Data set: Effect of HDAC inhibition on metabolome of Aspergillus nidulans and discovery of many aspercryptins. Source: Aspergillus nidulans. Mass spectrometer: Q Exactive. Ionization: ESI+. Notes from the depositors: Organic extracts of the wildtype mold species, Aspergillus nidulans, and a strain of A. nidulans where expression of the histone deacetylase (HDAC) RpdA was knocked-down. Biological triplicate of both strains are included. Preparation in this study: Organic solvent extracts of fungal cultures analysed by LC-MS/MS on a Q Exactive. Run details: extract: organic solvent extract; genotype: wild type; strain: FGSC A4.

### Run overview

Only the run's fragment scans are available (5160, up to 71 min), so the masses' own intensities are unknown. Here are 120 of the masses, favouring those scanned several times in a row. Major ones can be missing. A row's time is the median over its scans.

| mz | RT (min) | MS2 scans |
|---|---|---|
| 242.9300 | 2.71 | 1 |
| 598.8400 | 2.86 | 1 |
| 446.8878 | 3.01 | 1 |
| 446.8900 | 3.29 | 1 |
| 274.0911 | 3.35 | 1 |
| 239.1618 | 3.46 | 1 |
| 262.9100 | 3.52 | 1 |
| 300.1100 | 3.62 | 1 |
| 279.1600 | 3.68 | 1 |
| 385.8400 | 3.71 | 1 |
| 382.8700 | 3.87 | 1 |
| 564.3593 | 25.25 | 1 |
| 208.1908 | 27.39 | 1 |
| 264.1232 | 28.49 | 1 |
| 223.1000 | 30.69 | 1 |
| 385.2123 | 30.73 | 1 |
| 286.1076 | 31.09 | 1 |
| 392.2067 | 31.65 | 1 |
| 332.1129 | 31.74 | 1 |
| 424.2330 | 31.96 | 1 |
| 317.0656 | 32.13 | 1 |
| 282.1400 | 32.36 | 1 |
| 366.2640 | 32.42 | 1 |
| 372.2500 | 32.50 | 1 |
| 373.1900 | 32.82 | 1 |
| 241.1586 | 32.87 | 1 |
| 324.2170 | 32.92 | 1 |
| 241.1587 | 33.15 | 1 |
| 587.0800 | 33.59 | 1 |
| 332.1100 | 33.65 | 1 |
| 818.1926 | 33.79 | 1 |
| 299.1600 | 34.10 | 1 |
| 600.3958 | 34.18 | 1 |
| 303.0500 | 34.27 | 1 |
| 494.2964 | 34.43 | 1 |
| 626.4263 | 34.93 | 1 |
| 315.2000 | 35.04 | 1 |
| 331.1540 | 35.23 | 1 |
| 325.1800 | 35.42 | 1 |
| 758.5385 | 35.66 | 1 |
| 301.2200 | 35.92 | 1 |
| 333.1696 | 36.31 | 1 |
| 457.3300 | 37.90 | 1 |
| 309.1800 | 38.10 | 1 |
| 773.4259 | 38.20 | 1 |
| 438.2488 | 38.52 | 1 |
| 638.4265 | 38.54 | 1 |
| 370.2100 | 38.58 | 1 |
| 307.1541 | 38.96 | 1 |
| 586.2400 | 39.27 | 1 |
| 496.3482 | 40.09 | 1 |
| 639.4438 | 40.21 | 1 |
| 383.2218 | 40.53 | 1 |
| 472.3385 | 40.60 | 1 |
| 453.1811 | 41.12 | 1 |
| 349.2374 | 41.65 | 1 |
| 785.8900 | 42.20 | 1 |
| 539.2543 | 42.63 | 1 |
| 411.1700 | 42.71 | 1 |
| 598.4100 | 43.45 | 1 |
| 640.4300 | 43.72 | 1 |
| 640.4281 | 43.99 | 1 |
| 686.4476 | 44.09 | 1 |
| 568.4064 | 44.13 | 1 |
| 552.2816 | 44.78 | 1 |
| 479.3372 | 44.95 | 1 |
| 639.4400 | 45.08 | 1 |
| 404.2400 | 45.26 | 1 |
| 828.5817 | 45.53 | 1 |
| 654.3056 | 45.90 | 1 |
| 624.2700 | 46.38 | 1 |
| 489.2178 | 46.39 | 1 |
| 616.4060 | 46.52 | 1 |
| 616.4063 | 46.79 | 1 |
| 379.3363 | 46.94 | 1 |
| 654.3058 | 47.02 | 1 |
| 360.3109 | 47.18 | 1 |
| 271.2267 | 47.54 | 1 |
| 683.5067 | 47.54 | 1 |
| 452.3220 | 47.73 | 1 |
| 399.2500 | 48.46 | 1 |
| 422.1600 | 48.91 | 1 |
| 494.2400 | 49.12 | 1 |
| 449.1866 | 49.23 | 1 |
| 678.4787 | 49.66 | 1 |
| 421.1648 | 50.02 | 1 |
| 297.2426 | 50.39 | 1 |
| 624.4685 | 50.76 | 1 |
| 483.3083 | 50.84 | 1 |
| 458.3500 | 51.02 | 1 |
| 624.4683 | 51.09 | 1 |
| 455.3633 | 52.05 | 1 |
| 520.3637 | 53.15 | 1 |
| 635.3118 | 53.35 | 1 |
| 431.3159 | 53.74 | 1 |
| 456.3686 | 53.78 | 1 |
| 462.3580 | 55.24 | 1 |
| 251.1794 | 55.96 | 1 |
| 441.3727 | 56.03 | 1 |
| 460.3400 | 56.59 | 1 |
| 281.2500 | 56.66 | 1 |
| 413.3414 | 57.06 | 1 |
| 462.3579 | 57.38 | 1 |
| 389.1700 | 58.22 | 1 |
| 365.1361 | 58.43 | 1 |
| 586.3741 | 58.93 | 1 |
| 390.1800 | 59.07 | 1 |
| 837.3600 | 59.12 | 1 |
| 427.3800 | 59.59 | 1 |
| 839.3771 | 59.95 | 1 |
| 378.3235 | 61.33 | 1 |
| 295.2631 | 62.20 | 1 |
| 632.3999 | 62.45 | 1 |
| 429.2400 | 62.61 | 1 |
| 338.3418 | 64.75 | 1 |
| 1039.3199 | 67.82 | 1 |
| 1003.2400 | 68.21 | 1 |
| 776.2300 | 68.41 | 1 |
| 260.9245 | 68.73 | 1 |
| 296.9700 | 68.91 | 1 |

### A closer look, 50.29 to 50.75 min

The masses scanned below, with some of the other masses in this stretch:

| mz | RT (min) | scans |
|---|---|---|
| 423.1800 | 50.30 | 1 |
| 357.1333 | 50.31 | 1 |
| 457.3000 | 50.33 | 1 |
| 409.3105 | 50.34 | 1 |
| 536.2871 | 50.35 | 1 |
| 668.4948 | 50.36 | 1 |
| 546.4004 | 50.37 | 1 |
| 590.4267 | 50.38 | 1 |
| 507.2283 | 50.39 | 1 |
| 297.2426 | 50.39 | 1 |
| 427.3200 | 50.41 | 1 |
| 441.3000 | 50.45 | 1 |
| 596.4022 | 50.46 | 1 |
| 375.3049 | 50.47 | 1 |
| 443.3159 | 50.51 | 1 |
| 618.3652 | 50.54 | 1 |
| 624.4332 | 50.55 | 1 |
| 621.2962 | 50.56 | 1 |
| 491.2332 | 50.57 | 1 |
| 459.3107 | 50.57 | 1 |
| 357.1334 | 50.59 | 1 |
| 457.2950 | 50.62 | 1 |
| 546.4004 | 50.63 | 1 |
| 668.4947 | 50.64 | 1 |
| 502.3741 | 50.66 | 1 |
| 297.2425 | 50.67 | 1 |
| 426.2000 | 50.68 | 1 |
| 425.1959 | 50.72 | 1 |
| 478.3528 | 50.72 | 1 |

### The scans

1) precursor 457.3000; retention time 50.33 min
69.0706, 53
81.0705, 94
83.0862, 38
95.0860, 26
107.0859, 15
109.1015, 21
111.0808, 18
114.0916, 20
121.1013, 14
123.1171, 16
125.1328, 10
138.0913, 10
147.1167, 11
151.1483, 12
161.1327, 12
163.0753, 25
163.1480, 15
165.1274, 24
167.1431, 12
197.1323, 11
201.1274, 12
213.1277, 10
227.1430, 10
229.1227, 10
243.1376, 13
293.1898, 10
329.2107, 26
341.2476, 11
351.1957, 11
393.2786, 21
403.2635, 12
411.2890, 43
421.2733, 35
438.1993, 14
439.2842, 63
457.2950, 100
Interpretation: By mass alone: 163.1480 C12H19+, 161.1327 C12H17+, 151.1483 C11H19+, 147.1167 C11H15+, 125.1328 C9H17+, 123.1171 C9H15+, 121.1013 C9H13+, 114.0916 C6H12NO+, 111.0808 C7H11O+, 109.1015 C8H13+, 107.0859 C8H11+, 95.0860 C7H11+, 83.0862 C6H11+, 81.0705 C6H9+, 69.0706 C5H9+.

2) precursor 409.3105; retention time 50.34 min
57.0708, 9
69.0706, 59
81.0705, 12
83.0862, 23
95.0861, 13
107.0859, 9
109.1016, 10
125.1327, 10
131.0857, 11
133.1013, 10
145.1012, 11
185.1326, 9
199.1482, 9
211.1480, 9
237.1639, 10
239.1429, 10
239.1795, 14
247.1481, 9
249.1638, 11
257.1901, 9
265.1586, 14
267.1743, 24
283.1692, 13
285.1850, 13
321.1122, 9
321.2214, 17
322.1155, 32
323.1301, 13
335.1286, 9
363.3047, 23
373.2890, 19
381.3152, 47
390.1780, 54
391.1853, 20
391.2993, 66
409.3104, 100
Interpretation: Ion formula probably C28H41O2+.
Peak formulas, by exact mass:
- 57.0708 = C4H9+
- 69.0706 = C5H9+
- 81.0705 = C6H9+
- 83.0862 = C6H11+
- 95.0861 = C7H11+
- 107.0859 = C8H11+
- 109.1016 = C8H13+
- 125.1327 = C9H17+
- 131.0857 = C10H11+
- 133.1013 = C10H13+
- 145.1012 = C11H13+
- 185.1326 = C14H17+
- 199.1482 = C15H19+
- 211.1480 = C16H19+
- 237.1639 = C18H21+
- 239.1429 = C17H19O+
- 239.1795 = C18H23+
- 249.1638 = C19H21+
- 257.1901 = C18H25O+
- 265.1586 = C19H21O+
- 267.1743 = C19H23O+
- 283.1692 = C19H23O2+
- 285.1850 = C19H25O2+
- 321.2214 = C23H29O+ loss of C5H12O
- 363.3047 = C27H39+ loss of CH2O2
- 373.2890 = C28H37+ loss of 2 H2O
- 381.3152 = C27H41O+ loss of CO
- 391.2993 = C28H39O+ loss of H2O
- 409.3104 = C28H41O2+ (precursor)

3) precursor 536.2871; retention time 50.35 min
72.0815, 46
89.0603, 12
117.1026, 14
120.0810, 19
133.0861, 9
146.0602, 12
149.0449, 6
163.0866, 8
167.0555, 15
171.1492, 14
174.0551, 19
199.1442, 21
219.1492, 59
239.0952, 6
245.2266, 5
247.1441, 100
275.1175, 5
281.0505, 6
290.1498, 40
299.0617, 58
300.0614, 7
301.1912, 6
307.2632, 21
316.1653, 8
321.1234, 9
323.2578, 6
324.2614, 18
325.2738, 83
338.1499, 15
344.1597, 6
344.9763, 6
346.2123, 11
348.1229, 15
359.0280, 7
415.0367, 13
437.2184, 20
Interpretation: Ion C29H38N5O5+, likely [M+H]+ of C29H37N5O5; structure open.
Peak formulas, by exact mass:
- 72.0815 = C4H10N+
- 117.1026 = C5H13N2O+
- 120.0810 = C8H10N+
- 146.0602 = C9H8NO+
- 149.0449 = C5H9O5+
- 163.0866 = C9H11N2O+
- 171.1492 = C9H19N2O+
- 174.0551 = C10H8NO2+
- 199.1442 = C10H19N2O2+
- 219.1492 = C13H19N2O+
- 245.2266 = C18H29+
- 247.1441 = C14H19N2O2+
- 290.1498 = C15H20N3O3+
- 300.0614 = C14H10N3O5+
- 301.1912 = C18H25N2O2+
- 316.1653 = C17H22N3O3+
- 321.1234 = C19H17N2O3+
- 338.1499 = C19H20N3O3+
- 346.2123 = C19H28N3O3+
- 437.2184 = C24H29N4O4+ loss of C5H9NO

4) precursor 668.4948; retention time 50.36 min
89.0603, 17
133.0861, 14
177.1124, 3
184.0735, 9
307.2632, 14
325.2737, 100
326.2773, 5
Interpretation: Ion C34H70NO11+, likely [M+NH4]+ of C34H66O11; structure open.
Peak formulas, by exact mass:
- 89.0603 = C4H9O2+
- 133.0861 = C6H13O3+
- 307.2632 = C20H35O2+
- 325.2737 = C20H37O3+

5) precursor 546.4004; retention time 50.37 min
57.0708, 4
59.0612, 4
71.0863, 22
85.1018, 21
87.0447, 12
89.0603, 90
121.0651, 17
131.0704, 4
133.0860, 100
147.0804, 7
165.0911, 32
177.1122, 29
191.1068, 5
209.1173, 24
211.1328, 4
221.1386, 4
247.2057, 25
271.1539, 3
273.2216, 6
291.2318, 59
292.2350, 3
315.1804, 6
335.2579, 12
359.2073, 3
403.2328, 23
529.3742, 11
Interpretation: Tentatively CCCCCCCCCc1ccc(OCCOCCOCCOCCOCCOCCOCCO)cc1 or a related isomer (C29H52O8, [M+NH4]+).
Peak formulas, by exact mass:
- 57.0708 = C4H9+
- 71.0863 = C5H11+
- 85.1018 = C6H13+
- 87.0447 = C4H7O2+
- 121.0651 = C8H9O+
- 131.0704 = C6H11O3+
- 147.0804 = C10H11O+
- 165.0911 = C10H13O2+
- 191.1068 = C12H15O2+
- 209.1173 = C12H17O3+
- 247.2057 = C17H27O+
- 273.2216 = C19H29O+
- 291.2318 = C19H31O2+
- 315.1804 = C16H27O6+
- 403.2328 = C20H35O8+
- 529.3742 = C29H53O8+ loss of NH3
Structure candidates for C29H52O8 [M+NH4]+, most likely first:
- CCCCCCCCCc1ccc(OCCOCCOCCOCCOCCOCCOCCO)cc1, p=0.22
- CCCCCCC(C)(C)c1ccc(OCCOCCOCCOCCOCCOCCOCCO)cc1, p=0.18
- other, p=0.60

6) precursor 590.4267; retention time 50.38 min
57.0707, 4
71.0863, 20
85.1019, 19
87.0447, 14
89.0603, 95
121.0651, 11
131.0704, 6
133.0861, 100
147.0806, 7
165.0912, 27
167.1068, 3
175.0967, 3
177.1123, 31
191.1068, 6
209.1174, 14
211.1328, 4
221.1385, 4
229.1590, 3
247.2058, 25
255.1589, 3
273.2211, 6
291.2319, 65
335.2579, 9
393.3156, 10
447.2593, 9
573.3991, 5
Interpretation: Tentatively CCCCCCCCCc1ccc(OCCOCCOCCOCCOCCOCCOCCOCCO)cc1 or a related isomer (C31H56O9, [M+NH4]+).
Peak formulas, by exact mass:
- 71.0863 = C5H11+
- 85.1019 = C6H13+
- 87.0447 = C4H7O2+
- 121.0651 = C8H9O+
- 131.0704 = C6H11O3+
- 147.0806 = C10H11O+
- 165.0912 = C10H13O2+
- 191.1068 = C12H15O2+
- 209.1174 = C12H17O3+
- 247.2058 = C17H27O+
- 273.2211 = C19H29O+
- 291.2319 = C19H31O2+
- 447.2593 = C22H39O9+
- 573.3991 = C31H57O9+ loss of NH3
Structure candidates for C31H56O9 [M+NH4]+, most likely first:
- CCCCCCCCCc1ccc(OCCOCCOCCOCCOCCOCCOCCOCCO)cc1, p=0.30
- CCCCCCC(C)(C)c1ccc(OCCOCCOCCOCCOCCOCCOCCOCCO)cc1, p=0.20
- other, p=0.50

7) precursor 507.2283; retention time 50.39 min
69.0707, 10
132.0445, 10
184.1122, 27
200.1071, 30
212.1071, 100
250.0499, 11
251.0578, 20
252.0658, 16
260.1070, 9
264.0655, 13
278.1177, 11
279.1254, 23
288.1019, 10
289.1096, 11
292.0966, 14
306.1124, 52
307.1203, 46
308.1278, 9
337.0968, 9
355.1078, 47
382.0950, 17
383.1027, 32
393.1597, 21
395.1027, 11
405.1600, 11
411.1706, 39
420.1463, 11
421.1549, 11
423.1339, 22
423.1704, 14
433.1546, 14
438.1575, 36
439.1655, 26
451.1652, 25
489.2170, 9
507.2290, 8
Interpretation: Ion C32H31N2O4+, likely [M+H]+ of C32H30N2O4; structure open.
Peak formulas, by exact mass:
- 69.0707 = C5H9+
- 132.0445 = C8H6NO+
- 184.1122 = C13H14N+
- 200.1071 = C13H14NO+
- 212.1071 = C14H14NO+
- 250.0499 = C15H8NO3+
- 251.0578 = C15H9NO3+•
- 252.0658 = C15H10NO3+
- 260.1070 = C18H14NO+
- 264.0655 = C16H10NO3+
- 278.1177 = C18H16NO2+
- 279.1254 = C18H17NO2+•
- 288.1019 = C19H14NO2+
- 289.1096 = C19H15NO2+•
- 292.0966 = C18H14NO3+
- 306.1124 = C19H16NO3+
- 307.1203 = C19H17NO3+•
- 308.1278 = C19H18NO3+
- 337.0968 = C22H13N2O2+
- 355.1078 = C22H15N2O3+
- 382.0950 = C23H14N2O4+•
- 383.1027 = C23H15N2O4+
- 393.1597 = C26H21N2O2+
- 395.1027 = C24H15N2O4+
- 405.1600 = C27H21N2O2+
- 411.1706 = C26H23N2O3+ loss of C6H8O
- 421.1549 = C27H21N2O3+ loss of C5H10O
- 423.1339 = C26H19N2O4+ loss of C6H12
- 423.1704 = C27H23N2O3+ loss of C5H8O
- 433.1546 = C28H21N2O3+ loss of C4H10O
- 438.1575 = C27H22N2O4+•
- 439.1655 = C27H23N2O4+ loss of C5H8
- 451.1652 = C28H23N2O4+ loss of C4H8
- 489.2170 = C32H29N2O3+ loss of H2O
- 507.2290 = C32H31N2O4+ (precursor)
Structure candidates for C32H30N2O4 [M+H]+, most likely first:
- Asterriquinone CT5, CC(C)=CCc1[nH]c2ccccc2c1C1=C(O)C(=O)C(c2c(CC=C(C)C)[nH]c3ccccc23)=C(O)C1=O, p=0.16
- CC(C)=CCc1ccc2c(C3=C(O)C(=O)C(c4c(CC=C(C)C)[nH]c5ccccc45)=C(O)C3=O)c[nH]c2c1, p=0.07
- Demethylasterriquinone B1, C=CC(C)(C)c1[nH]c2ccccc2c1C1=C(O)C(=O)C(c2c[nH]c3c(CC=C(C)C)cccc23)=C(O)C1=O, p=0.04
- other, p=0.73

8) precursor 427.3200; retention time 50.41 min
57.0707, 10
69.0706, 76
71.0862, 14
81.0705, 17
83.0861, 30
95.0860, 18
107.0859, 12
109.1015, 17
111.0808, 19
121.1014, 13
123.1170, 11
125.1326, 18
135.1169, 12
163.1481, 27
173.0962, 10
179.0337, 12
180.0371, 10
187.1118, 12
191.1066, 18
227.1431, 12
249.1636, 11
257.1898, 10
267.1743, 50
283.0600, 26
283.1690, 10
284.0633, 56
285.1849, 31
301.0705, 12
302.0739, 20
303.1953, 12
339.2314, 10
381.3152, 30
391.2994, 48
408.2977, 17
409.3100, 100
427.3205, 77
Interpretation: Ion formula C28H43O3+; adduct and structure open.
Peak formulas, by exact mass:
- 57.0707 = C4H9+
- 69.0706 = C5H9+
- 71.0862 = C5H11+
- 81.0705 = C6H9+
- 83.0861 = C6H11+
- 95.0860 = C7H11+
- 107.0859 = C8H11+
- 109.1015 = C8H13+
- 111.0808 = C7H11O+
- 121.1014 = C9H13+
- 123.1170 = C9H15+
- 125.1326 = C9H17+
- 135.1169 = C10H15+
- 163.1481 = C12H19+
- 173.0962 = C12H13O+
- 187.1118 = C13H15O+
- 191.1066 = C12H15O2+
- 227.1431 = C16H19O+
- 257.1898 = C18H25O+
- 267.1743 = C19H23O+
- 283.1690 = C19H23O2+
- 285.1849 = C19H25O2+
- 303.1953 = C19H27O3+
- 339.2314 = C23H31O2+ loss of C5H12O
- 381.3152 = C27H41O+ loss of CH2O2
- 391.2994 = C28H39O+ loss of 2 H2O
- 409.3100 = C28H41O2+ loss of H2O
- 427.3205 = C28H43O3+ (precursor)
Structure candidates, most likely first:
- 3beta,5alpha,9alpha-trihydroxyergosta-7,22-dien-6-one, CC(C)C(C)C=CC(C)C1CCC2C3=CC(=O)C4(O)CC(O)CCC4(C)C3(O)CCC21C as [M+H-H2O]+, p=0.06
- CC(C)C(C)C=CC(C)C1CCC2C3=CC(=O)C45CC(O)CCC4(C)C3(CCC21C)O5 as [M+H]+, p=0.04
- other, p=0.90

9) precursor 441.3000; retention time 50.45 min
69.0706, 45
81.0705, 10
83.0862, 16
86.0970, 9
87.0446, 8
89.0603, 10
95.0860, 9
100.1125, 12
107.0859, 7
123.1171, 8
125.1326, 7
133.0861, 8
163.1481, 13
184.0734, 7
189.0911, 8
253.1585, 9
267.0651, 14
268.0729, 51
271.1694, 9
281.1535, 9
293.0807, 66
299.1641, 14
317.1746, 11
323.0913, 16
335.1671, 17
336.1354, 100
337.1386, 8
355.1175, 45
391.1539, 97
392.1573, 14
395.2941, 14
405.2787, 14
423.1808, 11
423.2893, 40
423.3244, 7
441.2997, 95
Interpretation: Ion formula probably C28H41O4+. Much of the strong signal is not assigned to this ion.

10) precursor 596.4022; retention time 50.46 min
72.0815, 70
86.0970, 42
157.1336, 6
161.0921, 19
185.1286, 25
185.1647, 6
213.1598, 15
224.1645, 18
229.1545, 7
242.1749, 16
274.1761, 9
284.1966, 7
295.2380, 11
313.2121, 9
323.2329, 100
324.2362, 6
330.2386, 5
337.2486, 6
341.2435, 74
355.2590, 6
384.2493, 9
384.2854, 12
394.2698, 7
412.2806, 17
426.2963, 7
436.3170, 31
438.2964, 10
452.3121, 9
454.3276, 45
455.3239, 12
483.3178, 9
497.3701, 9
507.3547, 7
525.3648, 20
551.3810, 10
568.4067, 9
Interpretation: Ion C30H54N5O7+, likely [M+H]+ of C30H53N5O7; structure open. Class: Peptidomimetics.
Peak formulas, by exact mass:
- 72.0815 = C4H10N+
- 86.0970 = C5H12N+
- 157.1336 = C8H17N2O+
- 161.0921 = C6H13N2O3+
- 185.1286 = C9H17N2O2+
- 185.1647 = C10H21N2O+
- 213.1598 = C11H21N2O2+
- 224.1645 = C13H22NO2+
- 229.1545 = C11H21N2O3+
- 242.1749 = C13H24NO3+
- 274.1761 = C12H24N3O4+
- 284.1966 = C14H26N3O3+
- 295.2380 = C17H31N2O2+
- 330.2386 = C16H32N3O4+
- 337.2486 = C19H33N2O3+
- 341.2435 = C18H33N2O4+
- 384.2493 = C19H34N3O5+
- 384.2854 = C20H38N3O4+
- 394.2698 = C21H36N3O4+
- 412.2806 = C21H38N3O5+
- 426.2963 = C22H40N3O5+
- 436.3170 = C24H42N3O4+
- 438.2964 = C23H40N3O5+
- 452.3121 = C24H42N3O5+
- 454.3276 = C24H44N3O5+
- 455.3239 = C23H43N4O5+
- 483.3178 = C24H43N4O6+
- 497.3701 = C26H49N4O5+ loss of C4H5NO2
- 507.3547 = C27H47N4O5+ loss of C3H7NO2
- 525.3648 = C27H49N4O6+ loss of C3H5NO
- 551.3810 = C29H51N4O6+ loss of CH3NO
- 568.4067 = C29H54N5O6+ loss of CO

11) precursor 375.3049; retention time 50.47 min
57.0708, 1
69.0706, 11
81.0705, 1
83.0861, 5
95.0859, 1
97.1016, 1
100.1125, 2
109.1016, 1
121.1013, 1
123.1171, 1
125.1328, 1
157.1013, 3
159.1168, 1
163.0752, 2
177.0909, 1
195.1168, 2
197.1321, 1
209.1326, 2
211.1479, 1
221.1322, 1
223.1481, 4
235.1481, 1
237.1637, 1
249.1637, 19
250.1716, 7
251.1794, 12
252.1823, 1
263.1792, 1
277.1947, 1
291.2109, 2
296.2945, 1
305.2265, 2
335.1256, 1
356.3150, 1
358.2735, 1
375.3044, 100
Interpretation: Ion formula C28H39+; adduct and structure open.
Peak formulas, by exact mass:
- 57.0708 = C4H9+
- 69.0706 = C5H9+
- 81.0705 = C6H9+
- 83.0861 = C6H11+
- 95.0859 = C7H11+
- 97.1016 = C7H13+
- 109.1016 = C8H13+
- 123.1171 = C9H15+
- 125.1328 = C9H17+
- 157.1013 = C12H13+
- 159.1168 = C12H15+
- 195.1168 = C15H15+
- 209.1326 = C16H17+
- 211.1479 = C16H19+
- 223.1481 = C17H19+
- 235.1481 = C18H19+
- 237.1637 = C18H21+
- 249.1637 = C19H21+
- 250.1716 = C19H22+•
- 251.1794 = C19H23+
- 263.1792 = C20H23+
- 291.2109 = C22H27+ loss of C6H12
- 305.2265 = C23H29+ loss of C5H10
- 375.3044 = C28H39+ (precursor)

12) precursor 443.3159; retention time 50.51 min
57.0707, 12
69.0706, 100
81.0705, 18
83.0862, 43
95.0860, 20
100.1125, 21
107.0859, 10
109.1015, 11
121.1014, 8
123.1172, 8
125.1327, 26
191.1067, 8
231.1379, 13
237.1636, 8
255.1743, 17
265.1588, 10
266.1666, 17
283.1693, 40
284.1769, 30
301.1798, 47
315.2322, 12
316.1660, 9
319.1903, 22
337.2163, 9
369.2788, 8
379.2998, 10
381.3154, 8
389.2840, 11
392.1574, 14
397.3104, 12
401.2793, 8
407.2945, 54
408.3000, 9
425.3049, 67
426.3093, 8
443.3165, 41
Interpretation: Ion formula C28H43O4+; adduct and structure open.
Peak formulas, by exact mass:
- 57.0707 = C4H9+
- 69.0706 = C5H9+
- 81.0705 = C6H9+
- 83.0862 = C6H11+
- 95.0860 = C7H11+
- 107.0859 = C8H11+
- 109.1015 = C8H13+
- 121.1014 = C9H13+
- 123.1172 = C9H15+
- 125.1327 = C9H17+
- 191.1067 = C12H15O2+
- 231.1379 = C15H19O2+
- 237.1636 = C18H21+
- 255.1743 = C18H23O+
- 266.1666 = C19H22O+•
- 283.1693 = C19H23O2+
- 284.1769 = C19H24O2+•
- 301.1798 = C19H25O3+
- 315.2322 = C21H31O2+
- 319.1903 = C19H27O4+
- 369.2788 = C25H37O2+ loss of C3H6O2
- 379.2998 = C27H39O+ loss of CH2O2 + H2O
- 381.3154 = C27H41O+ loss of CH2O3
- 389.2840 = C28H37O+ loss of 3 H2O
- 397.3104 = C27H41O2+ loss of CH2O2
- 407.2945 = C28H39O2+ loss of 2 H2O
- 425.3049 = C28H41O3+ loss of H2O
- 443.3165 = C28H43O4+ (precursor)

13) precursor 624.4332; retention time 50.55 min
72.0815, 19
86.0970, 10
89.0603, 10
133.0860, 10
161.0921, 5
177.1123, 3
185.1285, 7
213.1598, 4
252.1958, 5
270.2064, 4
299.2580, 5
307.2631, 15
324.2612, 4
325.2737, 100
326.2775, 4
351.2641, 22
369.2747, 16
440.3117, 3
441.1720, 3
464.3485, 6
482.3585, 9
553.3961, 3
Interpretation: Ion C32H58N5O7+, likely [M+H]+ of C32H57N5O7; structure open. Class: Peptidomimetics.
Peak formulas, by exact mass:
- 72.0815 = C4H10N+
- 86.0970 = C5H12N+
- 161.0921 = C6H13N2O3+
- 185.1285 = C9H17N2O2+
- 252.1958 = C15H26NO2+
- 270.2064 = C15H28NO3+
- 324.2612 = C13H34N5O4+
- 464.3485 = C26H46N3O4+
- 482.3585 = C26H48N3O5+
Structure candidates for C32H57N5O7 [M+H]+, most likely first:
- emericellamide F, CCCCCCCCC(C)C1CC(=O)NCC(=O)NC(C(C)C)C(=O)NC(CC(C)C)C(=O)NC(C)C(=O)NC(C)C(=O)O1, p=0.24
- emericellamide E, CCCCCCCCCC1OC(=O)C(C)NC(=O)C(C)NC(=O)C(CC(C)C)NC(=O)C(C(C)C)NC(=O)CNC(=O)C1C, p=0.11
- other, p=0.65

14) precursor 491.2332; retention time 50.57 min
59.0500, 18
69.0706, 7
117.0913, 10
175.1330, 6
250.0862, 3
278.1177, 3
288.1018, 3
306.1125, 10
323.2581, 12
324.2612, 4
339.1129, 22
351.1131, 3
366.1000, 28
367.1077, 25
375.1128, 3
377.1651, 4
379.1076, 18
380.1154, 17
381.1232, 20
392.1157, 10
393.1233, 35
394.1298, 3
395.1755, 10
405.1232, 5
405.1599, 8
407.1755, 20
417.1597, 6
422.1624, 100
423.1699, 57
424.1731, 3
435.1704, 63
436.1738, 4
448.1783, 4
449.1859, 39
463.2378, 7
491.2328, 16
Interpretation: Ion formula C32H31N2O3+; adduct and structure open.
Peak formulas, by exact mass:
- 59.0500 = C3H7O+
- 69.0706 = C5H9+
- 117.0913 = C6H13O2+
- 175.1330 = C9H19O3+
- 306.1125 = C19H16NO3+
- 339.1129 = C22H15N2O2+
- 366.1000 = C23H14N2O3+•
- 367.1077 = C23H15N2O3+
- 377.1651 = C26H21N2O+
- 379.1076 = C24H15N2O3+
- 380.1154 = C24H16N2O3+•
- 381.1232 = C24H17N2O3+
- 393.1233 = C25H17N2O3+ loss of C7H14
- 395.1755 = C26H23N2O2+ loss of C6H8O
- 405.1232 = C26H17N2O3+ loss of C6H14
- 405.1599 = C27H21N2O2+ loss of C5H10O
- 407.1755 = C27H23N2O2+ loss of C5H8O
- 417.1597 = C28H21N2O2+ loss of C4H10O
- 422.1624 = C27H22N2O3+•
- 423.1699 = C27H23N2O3+ loss of C5H8
- 435.1704 = C28H23N2O3+ loss of C4H8
- 449.1859 = C29H25N2O3+ loss of C3H6
- 463.2378 = C31H31N2O2+ loss of CO
- 491.2328 = C32H31N2O3+ (precursor)

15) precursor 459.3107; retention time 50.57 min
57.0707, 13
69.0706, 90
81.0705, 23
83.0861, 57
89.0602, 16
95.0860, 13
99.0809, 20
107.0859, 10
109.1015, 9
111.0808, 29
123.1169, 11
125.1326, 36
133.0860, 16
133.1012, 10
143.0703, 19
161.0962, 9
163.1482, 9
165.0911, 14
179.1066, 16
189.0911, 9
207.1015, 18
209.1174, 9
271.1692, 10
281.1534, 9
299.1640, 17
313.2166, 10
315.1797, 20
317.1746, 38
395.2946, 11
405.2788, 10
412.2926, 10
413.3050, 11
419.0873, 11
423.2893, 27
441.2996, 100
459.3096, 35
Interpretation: Ion formula C28H43O5+; adduct and structure open.
Peak formulas, by exact mass:
- 57.0707 = C4H9+
- 69.0706 = C5H9+
- 81.0705 = C6H9+
- 83.0861 = C6H11+
- 95.0860 = C7H11+
- 99.0809 = C6H11O+
- 107.0859 = C8H11+
- 109.1015 = C8H13+
- 111.0808 = C7H11O+
- 123.1169 = C9H15+
- 125.1326 = C9H17+
- 133.1012 = C10H13+
- 143.0703 = C7H11O3+
- 161.0962 = C11H13O+
- 163.1482 = C12H19+
- 165.0911 = C10H13O2+
- 179.1066 = C11H15O2+
- 189.0911 = C12H13O2+
- 207.1015 = C12H15O3+
- 209.1174 = C12H17O3+
- 271.1692 = C18H23O2+
- 299.1640 = C19H23O3+
- 313.2166 = C21H29O2+
- 317.1746 = C19H25O4+
- 395.2946 = C27H39O2+ loss of CH2O2 + H2O
- 405.2788 = C28H37O2+ loss of 3 H2O
- 413.3050 = C27H41O3+ loss of CH2O2
- 423.2893 = C28H39O3+ loss of 2 H2O
- 441.2996 = C28H41O4+ loss of H2O
- 459.3096 = C28H43O5+ (precursor)

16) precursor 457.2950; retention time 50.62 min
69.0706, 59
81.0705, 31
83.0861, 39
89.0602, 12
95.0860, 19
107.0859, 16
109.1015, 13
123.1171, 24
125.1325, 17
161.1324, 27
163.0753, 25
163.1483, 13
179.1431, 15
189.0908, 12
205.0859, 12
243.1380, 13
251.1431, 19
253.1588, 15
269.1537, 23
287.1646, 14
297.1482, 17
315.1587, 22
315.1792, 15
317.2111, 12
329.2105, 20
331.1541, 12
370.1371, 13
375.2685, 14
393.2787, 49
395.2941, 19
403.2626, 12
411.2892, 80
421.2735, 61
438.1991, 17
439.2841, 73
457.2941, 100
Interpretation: Ion C28H41O5+, likely [M+H]+ of C28H40O5; structure open.
Peak formulas, by exact mass:
- 69.0706 = C5H9+
- 81.0705 = C6H9+
- 83.0861 = C6H11+
- 95.0860 = C7H11+
- 107.0859 = C8H11+
- 109.1015 = C8H13+
- 123.1171 = C9H15+
- 125.1325 = C9H17+
- 161.1324 = C12H17+
- 163.0753 = C10H11O2+
- 163.1483 = C12H19+
- 179.1431 = C12H19O+
- 189.0908 = C12H13O2+
- 205.0859 = C12H13O3+
- 243.1380 = C16H19O2+
- 251.1431 = C18H19O+
- 253.1588 = C18H21O+
- 269.1537 = C18H21O2+
- 287.1646 = C18H23O3+
- 297.1482 = C19H21O3+
- 315.1587 = C19H23O4+
- 317.2111 = C20H29O3+
- 331.1541 = C19H23O5+
- 375.2685 = C27H35O+
- 393.2787 = C27H37O2+ loss of CH2O2 + H2O
- 395.2941 = C27H39O2+ loss of CH2O3
- 403.2626 = C28H35O2+ loss of 3 H2O
- 411.2892 = C27H39O3+ loss of CH2O2
- 421.2735 = C28H37O3+ loss of 2 H2O
- 439.2841 = C28H39O4+ loss of H2O
- 457.2941 = C28H41O5+ (precursor)
Structure candidates for C28H40O5 [M+H]+, most likely first:
- CC(C)C(C)C=CC(C)C1CCC2(O)C3=CC(=O)C4C5(O)CCC4(C)C3(CCC12C)OC5=O, p=0.07
- CC(C)C(C)C=CC(C)C1CCC2(C3=CC(O)C4=CC(O)CCC4(C)C3=O)OC(=O)CC12C, p=0.07
- other, p=0.86

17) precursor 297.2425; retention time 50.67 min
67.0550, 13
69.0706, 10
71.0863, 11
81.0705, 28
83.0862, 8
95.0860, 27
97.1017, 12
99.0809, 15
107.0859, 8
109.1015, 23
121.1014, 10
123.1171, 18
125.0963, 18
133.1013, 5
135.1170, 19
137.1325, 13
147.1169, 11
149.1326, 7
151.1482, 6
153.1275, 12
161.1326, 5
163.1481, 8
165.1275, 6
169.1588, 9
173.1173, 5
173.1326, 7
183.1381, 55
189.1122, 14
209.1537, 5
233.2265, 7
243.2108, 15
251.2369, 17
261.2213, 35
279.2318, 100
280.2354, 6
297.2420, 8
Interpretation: Ion formula C18H33O3+; adduct and structure open. Possibly formed in the source.
Peak formulas, by exact mass:
- 67.0550 = C5H7+
- 69.0706 = C5H9+
- 71.0863 = C5H11+
- 81.0705 = C6H9+
- 83.0862 = C6H11+
- 95.0860 = C7H11+
- 97.1017 = C7H13+
- 99.0809 = C6H11O+
- 107.0859 = C8H11+
- 109.1015 = C8H13+
- 121.1014 = C9H13+
- 123.1171 = C9H15+
- 125.0963 = C8H13O+
- 133.1013 = C10H13+
- 135.1170 = C10H15+
- 137.1325 = C10H17+
- 147.1169 = C11H15+
- 149.1326 = C11H17+
- 151.1482 = C11H19+
- 153.1275 = C10H17O+
- 161.1326 = C12H17+
- 163.1481 = C12H19+
- 165.1275 = C11H17O+
- 169.1588 = C11H21O+
- 173.1173 = C9H17O3+
- 183.1381 = C11H19O2+
- 209.1537 = C13H21O2+ loss of C5H12O
- 233.2265 = C17H29+ loss of CH2O2 + H2O
- 243.2108 = C18H27+ loss of 3 H2O
- 251.2369 = C17H31O+ loss of CH2O2
- 261.2213 = C18H29O+ loss of 2 H2O
- 279.2318 = C18H31O2+ loss of H2O
- 297.2420 = C18H33O3+ (precursor)

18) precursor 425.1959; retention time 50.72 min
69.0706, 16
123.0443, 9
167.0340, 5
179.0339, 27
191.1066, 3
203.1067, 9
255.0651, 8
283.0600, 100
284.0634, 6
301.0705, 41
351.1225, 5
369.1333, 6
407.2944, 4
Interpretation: Ion formula C25H29O6+; adduct and structure open.
Peak formulas, by exact mass:
- 69.0706 = C5H9+
- 123.0443 = C7H7O2+
- 167.0340 = C8H7O4+
- 179.0339 = C9H7O4+
- 203.1067 = C13H15O2+
- 255.0651 = C15H11O4+
- 283.0600 = C16H11O5+
- 301.0705 = C16H13O6+
- 351.1225 = C21H19O5+ loss of C4H10O
- 369.1333 = C21H21O6+ loss of C4H8

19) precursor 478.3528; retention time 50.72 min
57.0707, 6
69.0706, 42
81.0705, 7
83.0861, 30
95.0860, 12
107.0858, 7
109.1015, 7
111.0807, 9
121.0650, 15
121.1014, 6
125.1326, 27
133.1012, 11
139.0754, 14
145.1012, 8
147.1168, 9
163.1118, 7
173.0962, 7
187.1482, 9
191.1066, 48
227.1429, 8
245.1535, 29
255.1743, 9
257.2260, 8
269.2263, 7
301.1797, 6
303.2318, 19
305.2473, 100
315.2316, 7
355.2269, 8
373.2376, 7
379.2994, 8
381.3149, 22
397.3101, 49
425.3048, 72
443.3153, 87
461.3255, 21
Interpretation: Ion formula C28H48NO5+; adduct and structure open.
Peak formulas, by exact mass:
- 57.0707 = C4H9+
- 69.0706 = C5H9+
- 81.0705 = C6H9+
- 83.0861 = C6H11+
- 95.0860 = C7H11+
- 107.0858 = C8H11+
- 109.1015 = C8H13+
- 111.0807 = C7H11O+
- 121.0650 = C8H9O+
- 121.1014 = C9H13+
- 125.1326 = C9H17+
- 133.1012 = C10H13+
- 139.0754 = C8H11O2+
- 145.1012 = C11H13+
- 147.1168 = C11H15+
- 163.1118 = C11H15O+
- 173.0962 = C12H13O+
- 187.1482 = C14H19+
- 191.1066 = C12H15O2+
- 227.1429 = C16H19O+
- 245.1535 = C16H21O2+
- 255.1743 = C18H23O+
- 257.2260 = C19H29+
- 269.2263 = C20H29+
- 303.2318 = C20H31O2+
- 305.2473 = C20H33O2+
- 315.2316 = C21H31O2+
- 379.2994 = C27H39O+
- 381.3149 = C27H41O+
- 397.3101 = C27H41O2+
- 425.3048 = C28H41O3+ loss of 2 H2O + NH3
- 443.3153 = C28H43O4+ loss of H2O + NH3

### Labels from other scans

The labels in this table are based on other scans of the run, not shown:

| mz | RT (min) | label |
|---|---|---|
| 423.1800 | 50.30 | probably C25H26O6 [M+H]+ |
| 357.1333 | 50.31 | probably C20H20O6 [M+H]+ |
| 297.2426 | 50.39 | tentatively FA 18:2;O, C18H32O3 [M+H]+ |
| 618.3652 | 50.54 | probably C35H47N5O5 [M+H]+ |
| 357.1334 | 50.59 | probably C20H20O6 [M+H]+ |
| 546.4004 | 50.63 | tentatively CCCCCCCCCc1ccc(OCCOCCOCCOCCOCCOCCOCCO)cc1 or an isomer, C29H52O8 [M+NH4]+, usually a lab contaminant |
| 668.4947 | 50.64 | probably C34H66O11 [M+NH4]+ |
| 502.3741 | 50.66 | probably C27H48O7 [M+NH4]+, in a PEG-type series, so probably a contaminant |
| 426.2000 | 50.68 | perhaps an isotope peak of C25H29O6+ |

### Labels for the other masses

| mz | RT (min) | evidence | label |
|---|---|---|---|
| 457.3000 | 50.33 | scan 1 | no label |
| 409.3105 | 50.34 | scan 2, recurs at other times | tentatively C28H41O2+ (perhaps background, or a peak's tail) |
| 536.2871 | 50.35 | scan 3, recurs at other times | probably C29H37N5O5 [M+H]+ (perhaps background, or a peak's tail) |
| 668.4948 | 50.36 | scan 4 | probably C34H66O11 [M+NH4]+ |
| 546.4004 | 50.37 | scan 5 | tentatively CCCCCCCCCc1ccc(OCCOCCOCCOCCOCCOCCOCCO)cc1 or an isomer, C29H52O8 [M+NH4]+, usually a lab contaminant |
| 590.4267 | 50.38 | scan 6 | tentatively CCCCCCCCCc1ccc(OCCOCCOCCOCCOCCOCCOCCOCCO)cc1 or an isomer, C31H56O9 [M+NH4]+, usually a lab contaminant |
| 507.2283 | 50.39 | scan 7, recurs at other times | probably C32H30N2O4 [M+H]+ (perhaps background, or a peak's tail) |
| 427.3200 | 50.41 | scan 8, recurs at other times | C28H43O3+ (perhaps background, or a peak's tail) |
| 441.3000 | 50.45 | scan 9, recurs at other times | tentatively C28H41O4+ (the spectrum may be mixed) (perhaps background, or a peak's tail) |
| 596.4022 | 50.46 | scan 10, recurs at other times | probably C30H53N5O7 [M+H]+ (perhaps background, or a peak's tail) |
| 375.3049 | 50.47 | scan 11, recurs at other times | C28H39+ (perhaps background, or a peak's tail) |
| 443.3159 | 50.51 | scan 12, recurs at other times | C28H43O4+ (perhaps background, or a peak's tail) |
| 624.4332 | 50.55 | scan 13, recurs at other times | probably C32H57N5O7 [M+H]+ (perhaps background, or a peak's tail) |
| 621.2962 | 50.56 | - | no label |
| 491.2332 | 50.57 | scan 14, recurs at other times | C32H31N2O3+ (perhaps background, or a peak's tail) |
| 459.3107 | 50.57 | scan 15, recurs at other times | C28H43O5+ (perhaps background, or a peak's tail) |
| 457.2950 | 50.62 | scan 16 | probably C28H40O5 [M+H]+ |
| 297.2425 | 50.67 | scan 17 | C18H33O3+ |
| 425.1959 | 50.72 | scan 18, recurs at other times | C25H29O6+ (perhaps background, or a peak's tail) |
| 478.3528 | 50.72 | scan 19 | C28H48NO5+ |